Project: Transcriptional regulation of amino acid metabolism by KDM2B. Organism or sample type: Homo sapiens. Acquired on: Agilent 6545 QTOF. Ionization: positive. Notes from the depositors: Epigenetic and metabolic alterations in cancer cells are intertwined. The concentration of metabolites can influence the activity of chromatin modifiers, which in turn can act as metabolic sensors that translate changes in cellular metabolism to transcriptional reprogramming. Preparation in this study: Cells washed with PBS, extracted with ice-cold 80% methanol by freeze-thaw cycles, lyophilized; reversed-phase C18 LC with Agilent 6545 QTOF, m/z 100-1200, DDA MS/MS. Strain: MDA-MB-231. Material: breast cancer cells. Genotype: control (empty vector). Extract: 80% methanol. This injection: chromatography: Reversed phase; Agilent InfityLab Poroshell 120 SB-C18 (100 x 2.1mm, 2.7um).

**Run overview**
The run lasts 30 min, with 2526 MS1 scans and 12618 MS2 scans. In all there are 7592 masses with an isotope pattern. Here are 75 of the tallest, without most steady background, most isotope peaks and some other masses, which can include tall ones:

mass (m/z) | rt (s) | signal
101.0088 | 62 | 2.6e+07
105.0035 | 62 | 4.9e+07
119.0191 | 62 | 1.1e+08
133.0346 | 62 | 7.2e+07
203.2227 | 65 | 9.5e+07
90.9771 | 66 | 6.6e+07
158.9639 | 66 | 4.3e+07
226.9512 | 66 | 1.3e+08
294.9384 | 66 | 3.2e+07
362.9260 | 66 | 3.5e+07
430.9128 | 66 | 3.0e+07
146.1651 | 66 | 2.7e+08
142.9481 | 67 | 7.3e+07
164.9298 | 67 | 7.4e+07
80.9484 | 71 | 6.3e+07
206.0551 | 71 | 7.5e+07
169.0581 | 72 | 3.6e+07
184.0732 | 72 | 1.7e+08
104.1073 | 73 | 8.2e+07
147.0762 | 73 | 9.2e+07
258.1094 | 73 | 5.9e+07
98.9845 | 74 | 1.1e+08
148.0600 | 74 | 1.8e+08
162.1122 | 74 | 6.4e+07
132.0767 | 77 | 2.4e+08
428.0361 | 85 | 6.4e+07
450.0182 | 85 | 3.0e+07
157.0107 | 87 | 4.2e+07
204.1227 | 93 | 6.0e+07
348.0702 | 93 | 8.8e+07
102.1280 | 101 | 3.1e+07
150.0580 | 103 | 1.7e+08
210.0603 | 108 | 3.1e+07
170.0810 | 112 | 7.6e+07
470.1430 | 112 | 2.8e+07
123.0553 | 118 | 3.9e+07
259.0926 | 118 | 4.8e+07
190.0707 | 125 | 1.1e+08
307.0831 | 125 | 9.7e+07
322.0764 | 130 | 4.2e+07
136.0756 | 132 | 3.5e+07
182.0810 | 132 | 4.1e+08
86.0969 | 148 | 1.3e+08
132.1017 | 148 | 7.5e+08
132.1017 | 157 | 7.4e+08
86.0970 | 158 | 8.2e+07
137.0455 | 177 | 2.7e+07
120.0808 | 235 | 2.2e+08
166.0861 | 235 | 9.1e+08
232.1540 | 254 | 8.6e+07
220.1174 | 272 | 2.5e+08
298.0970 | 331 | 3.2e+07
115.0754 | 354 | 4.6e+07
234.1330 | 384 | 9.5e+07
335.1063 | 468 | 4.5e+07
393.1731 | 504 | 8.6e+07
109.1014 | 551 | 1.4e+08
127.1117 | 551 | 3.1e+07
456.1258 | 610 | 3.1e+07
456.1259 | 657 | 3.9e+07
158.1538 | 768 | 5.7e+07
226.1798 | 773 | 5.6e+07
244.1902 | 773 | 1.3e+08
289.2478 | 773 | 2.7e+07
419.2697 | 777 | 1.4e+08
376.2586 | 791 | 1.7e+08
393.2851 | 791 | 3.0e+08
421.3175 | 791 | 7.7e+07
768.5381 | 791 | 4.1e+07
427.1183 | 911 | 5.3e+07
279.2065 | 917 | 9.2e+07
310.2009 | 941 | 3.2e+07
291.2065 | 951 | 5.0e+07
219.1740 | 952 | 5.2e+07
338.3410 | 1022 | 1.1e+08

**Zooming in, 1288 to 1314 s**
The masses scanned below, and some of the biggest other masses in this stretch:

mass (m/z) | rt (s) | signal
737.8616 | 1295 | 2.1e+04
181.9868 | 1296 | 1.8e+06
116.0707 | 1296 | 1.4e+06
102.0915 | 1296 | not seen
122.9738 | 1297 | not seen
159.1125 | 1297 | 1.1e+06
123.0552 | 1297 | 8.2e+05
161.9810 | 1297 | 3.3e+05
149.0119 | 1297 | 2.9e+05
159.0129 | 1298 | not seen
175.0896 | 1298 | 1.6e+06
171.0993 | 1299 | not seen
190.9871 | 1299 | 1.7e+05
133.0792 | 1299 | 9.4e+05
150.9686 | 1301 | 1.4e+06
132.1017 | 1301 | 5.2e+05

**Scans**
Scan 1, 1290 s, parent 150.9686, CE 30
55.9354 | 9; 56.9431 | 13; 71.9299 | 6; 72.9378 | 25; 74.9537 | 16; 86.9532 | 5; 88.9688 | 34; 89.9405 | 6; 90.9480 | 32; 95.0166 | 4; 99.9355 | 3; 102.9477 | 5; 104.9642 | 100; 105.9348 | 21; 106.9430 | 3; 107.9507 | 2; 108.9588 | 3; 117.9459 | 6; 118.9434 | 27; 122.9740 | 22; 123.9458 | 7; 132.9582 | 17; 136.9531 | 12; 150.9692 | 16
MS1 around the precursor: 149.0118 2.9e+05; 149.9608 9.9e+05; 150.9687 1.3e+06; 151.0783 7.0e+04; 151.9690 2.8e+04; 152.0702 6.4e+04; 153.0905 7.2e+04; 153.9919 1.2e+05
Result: Likely inorganic or metal-containing ion. Estimated probability 0.80.

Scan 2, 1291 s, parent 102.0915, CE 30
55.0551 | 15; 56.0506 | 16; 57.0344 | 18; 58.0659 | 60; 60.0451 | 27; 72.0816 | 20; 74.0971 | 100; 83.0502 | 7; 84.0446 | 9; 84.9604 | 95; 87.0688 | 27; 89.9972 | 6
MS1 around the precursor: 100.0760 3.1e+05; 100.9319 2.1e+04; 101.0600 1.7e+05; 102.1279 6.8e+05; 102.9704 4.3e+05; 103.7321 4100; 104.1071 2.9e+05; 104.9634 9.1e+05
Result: Best ion formula, uncertain: C5H12NO+. Estimated probability 0.84.
Peak assignments: m/z 55.0551 C4H7+; m/z 56.0506 C3H6N+; m/z 57.0344 C3H5O+; m/z 58.0659 C3H8N+; m/z 60.0451 C2H6NO+; m/z 72.0816 C4H10N+; m/z 74.0971 C4H12N+

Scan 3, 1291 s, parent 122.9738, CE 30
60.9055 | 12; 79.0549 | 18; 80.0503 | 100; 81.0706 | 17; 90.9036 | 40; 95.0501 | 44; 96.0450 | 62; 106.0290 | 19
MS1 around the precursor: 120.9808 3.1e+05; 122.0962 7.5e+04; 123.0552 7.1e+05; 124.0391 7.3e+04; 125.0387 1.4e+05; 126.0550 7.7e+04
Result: Not annotated.

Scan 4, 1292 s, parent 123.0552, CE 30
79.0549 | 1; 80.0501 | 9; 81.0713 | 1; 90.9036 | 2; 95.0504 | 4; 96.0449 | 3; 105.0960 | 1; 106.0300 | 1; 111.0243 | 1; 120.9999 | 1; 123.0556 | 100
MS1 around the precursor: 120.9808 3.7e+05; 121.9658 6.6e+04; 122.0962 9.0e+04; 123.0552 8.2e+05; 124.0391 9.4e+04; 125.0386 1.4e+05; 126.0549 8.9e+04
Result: C6H7N2O+; most likely C6H6N2O as [M+H]+. No structure assigned. This scan alone may not settle the call. Estimated probability 0.87.
Peak assignments: m/z 80.0501 C5H6N+; m/z 96.0449 C5H6NO+; m/z 106.0300 C6H4NO+; m/z 123.0556 precursor

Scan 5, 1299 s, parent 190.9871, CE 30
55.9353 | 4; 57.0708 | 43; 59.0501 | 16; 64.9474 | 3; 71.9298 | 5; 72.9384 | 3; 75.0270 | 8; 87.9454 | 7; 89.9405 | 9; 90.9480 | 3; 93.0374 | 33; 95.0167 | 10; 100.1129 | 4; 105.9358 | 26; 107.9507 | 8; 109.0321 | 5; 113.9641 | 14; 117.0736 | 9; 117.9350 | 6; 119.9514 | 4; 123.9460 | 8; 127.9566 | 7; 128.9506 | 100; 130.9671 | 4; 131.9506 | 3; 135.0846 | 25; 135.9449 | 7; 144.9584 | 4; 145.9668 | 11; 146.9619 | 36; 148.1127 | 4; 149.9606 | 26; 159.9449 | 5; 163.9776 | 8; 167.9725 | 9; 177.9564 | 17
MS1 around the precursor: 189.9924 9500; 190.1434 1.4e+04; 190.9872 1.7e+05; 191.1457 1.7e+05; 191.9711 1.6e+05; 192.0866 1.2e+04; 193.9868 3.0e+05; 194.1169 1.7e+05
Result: Likely inorganic or metal-containing ion. Estimated probability 0.80.

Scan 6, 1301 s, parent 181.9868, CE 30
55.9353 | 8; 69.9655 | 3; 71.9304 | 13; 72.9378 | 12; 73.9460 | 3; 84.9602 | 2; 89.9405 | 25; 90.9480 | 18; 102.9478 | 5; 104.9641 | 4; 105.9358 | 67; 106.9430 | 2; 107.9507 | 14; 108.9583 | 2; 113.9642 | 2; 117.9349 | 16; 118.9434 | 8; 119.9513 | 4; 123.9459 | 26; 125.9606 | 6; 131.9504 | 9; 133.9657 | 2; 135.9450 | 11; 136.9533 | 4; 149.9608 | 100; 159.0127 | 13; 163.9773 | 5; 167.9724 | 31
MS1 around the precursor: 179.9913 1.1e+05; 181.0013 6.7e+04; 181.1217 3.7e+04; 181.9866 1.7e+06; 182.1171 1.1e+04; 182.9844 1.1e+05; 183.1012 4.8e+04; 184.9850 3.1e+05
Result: Likely inorganic or metal-containing ion. Estimated probability 0.80.

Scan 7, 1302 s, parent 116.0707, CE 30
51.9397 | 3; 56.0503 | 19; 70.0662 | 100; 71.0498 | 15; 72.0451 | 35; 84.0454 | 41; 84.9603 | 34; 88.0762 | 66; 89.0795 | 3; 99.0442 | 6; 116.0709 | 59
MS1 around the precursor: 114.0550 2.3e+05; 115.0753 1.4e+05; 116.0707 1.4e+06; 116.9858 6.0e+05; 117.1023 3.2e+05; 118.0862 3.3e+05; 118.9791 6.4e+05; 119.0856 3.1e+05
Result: C5H10NO2+; most likely C5H9NO2 as [M+H]+. No structure assigned. Estimated probability 0.77.
Peak assignments: m/z 56.0503 C3H6N+; m/z 70.0662 C4H8N+; m/z 71.0498 C4H7O+; m/z 72.0451 C3H6NO+; m/z 84.0454 C4H6NO+; m/z 88.0762 C4H10NO+; m/z 99.0442 C5H7O2+; m/z 116.0709 precursor

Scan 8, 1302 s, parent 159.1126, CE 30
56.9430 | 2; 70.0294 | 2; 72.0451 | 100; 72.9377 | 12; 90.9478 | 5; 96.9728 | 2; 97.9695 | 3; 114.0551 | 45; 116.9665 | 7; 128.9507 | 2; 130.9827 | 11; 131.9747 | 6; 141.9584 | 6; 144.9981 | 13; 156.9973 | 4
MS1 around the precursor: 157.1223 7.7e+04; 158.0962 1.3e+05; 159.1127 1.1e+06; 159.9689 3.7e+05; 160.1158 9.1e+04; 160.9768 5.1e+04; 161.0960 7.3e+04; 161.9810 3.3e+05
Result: Tentatively N,N-dimethylmorpholine-4-carboxamide, CN(C)C(=O)N1CCOCC1 or a related isomer (C7H14N2O2, [M+H]+). Estimated probability 0.51.
Possible structures for C7H14N2O2 [M+H]+ (probability): N,N-dimethylmorpholine-4-carboxamide, CN(C)C(=O)N1CCOCC1 (0.48); none of these (0.52)
Peak assignments: m/z 72.0451 C3H6NO+; m/z 114.0551 C5H8NO2+

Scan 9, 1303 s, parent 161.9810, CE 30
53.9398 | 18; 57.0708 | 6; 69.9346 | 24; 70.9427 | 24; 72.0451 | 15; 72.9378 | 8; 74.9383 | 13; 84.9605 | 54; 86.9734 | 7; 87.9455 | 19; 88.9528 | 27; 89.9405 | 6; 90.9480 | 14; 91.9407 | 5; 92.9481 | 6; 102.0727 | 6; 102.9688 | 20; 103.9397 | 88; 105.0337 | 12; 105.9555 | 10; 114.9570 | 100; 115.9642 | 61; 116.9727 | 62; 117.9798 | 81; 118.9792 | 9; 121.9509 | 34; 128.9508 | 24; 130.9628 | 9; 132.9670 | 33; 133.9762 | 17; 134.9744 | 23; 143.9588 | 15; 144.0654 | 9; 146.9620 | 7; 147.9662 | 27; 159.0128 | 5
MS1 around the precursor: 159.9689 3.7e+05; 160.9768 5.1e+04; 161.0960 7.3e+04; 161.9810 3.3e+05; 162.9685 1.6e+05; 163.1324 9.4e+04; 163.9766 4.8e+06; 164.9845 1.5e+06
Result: Likely inorganic or metal-containing ion. Estimated probability 0.80.

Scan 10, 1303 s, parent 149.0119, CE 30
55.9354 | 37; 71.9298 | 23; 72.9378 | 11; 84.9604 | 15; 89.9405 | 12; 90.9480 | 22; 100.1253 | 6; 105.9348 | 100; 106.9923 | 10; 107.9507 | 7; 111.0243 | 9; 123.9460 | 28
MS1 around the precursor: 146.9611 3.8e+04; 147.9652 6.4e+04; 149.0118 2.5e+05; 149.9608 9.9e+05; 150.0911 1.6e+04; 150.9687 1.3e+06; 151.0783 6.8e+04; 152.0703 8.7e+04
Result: Likely inorganic or metal-containing ion. Estimated probability 0.80.

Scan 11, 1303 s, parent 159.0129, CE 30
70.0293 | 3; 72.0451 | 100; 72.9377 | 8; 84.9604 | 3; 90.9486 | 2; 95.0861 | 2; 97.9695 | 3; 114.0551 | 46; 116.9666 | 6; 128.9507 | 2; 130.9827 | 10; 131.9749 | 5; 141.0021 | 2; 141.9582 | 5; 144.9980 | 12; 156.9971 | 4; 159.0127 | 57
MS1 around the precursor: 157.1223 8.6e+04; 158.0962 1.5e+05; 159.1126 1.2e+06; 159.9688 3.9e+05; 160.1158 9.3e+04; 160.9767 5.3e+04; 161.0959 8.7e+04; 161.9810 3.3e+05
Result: Likely inorganic or metal-containing ion. This scan alone may not settle the call. Estimated probability 0.78.

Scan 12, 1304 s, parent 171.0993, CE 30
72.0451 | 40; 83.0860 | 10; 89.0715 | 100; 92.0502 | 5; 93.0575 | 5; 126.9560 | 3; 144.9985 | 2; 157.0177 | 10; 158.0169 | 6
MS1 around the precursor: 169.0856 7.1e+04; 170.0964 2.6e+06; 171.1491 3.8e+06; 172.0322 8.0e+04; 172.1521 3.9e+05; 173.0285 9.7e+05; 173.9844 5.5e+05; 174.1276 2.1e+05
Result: Ion formula C12H12N+; adduct and structure open. What was isolated is the M+1 isotope of that ion.

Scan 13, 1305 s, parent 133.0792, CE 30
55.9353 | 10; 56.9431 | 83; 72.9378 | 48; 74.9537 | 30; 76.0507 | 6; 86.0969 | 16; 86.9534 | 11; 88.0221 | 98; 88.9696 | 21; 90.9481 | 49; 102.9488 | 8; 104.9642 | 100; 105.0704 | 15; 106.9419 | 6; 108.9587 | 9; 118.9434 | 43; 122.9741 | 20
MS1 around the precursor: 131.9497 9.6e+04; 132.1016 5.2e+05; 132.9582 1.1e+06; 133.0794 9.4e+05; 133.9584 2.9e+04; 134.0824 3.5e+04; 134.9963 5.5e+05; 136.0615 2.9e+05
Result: Likely inorganic or metal-containing ion. Estimated probability 0.80. The spectrum may be mixed.

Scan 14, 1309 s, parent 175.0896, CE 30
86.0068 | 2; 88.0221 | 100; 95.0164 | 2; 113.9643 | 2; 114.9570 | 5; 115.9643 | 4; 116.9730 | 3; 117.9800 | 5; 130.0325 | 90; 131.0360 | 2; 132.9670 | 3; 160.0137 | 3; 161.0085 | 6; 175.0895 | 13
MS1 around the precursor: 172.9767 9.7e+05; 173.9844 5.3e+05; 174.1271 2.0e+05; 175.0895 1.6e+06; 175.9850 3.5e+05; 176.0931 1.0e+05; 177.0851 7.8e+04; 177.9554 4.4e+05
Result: C7H15N2OS+; most likely C7H14N2OS as [M+H]+. No structure assigned. Estimated probability 0.89.
Possible structures for C7H14N2OS [M+H]+ (probability): N,N-dimethylmorpholine-4-carbothioamide, CN(C)C(=S)N1CCOCC1 (0.36); none of these (0.64)
Peak assignments: m/z 88.0221 C3H6NS+; m/z 130.0325 C5H8NOS+; m/z 175.0895 precursor

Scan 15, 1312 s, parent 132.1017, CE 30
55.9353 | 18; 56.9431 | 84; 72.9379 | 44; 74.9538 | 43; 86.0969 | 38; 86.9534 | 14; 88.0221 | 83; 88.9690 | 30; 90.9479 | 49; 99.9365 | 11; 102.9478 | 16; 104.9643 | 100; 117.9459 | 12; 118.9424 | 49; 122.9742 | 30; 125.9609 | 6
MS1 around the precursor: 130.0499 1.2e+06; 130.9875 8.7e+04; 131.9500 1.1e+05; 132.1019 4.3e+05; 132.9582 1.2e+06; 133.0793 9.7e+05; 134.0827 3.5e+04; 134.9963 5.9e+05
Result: Ion formula C6H14NO2+; adduct and structure open. Much of the strong signal is not assigned to this ion.

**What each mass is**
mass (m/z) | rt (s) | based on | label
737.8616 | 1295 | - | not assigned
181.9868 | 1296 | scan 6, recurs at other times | probably an inorganic or metal-containing ion (perhaps background, or a peak's tail)
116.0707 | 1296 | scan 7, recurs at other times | probably C5H9NO2 [M+H]+ (perhaps background, or a peak's tail)
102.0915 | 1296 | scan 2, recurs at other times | tentatively C5H12NO+ (not in the survey scan, so doubtful) (perhaps background, or a peak's tail)
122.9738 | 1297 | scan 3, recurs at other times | not assigned (perhaps background, or a peak's tail)
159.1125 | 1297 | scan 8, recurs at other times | tentatively N,N-dimethylmorpholine-4-carboxamide or an isomer, C7H14N2O2 [M+H]+ (perhaps background, or a peak's tail)
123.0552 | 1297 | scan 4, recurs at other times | probably C6H6N2O [M+H]+ (perhaps background, or a peak's tail)
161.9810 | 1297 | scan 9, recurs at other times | probably an inorganic or metal-containing ion (perhaps background, or a peak's tail)
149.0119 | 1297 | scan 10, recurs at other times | probably an inorganic or metal-containing ion (perhaps background, or a peak's tail)
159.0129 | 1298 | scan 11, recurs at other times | probably an inorganic or metal-containing ion (not in the survey scan, so doubtful) (perhaps background, or a peak's tail)
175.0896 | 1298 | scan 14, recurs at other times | probably C7H14N2OS [M+H]+ (perhaps background, or a peak's tail)
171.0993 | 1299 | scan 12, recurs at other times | perhaps an isotope peak of C12H12N+ (not in the survey scan, so doubtful) (perhaps background, or a peak's tail)
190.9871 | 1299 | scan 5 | probably an inorganic or metal-containing ion
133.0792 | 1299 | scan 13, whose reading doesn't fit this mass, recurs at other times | not assigned (perhaps background, or a peak's tail)
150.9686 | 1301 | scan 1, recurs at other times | probably an inorganic or metal-containing ion (perhaps background, or a peak's tail)
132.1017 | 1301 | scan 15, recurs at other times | probably C6H14NO2+ (the spectrum may be mixed) (perhaps background, or a peak's tail)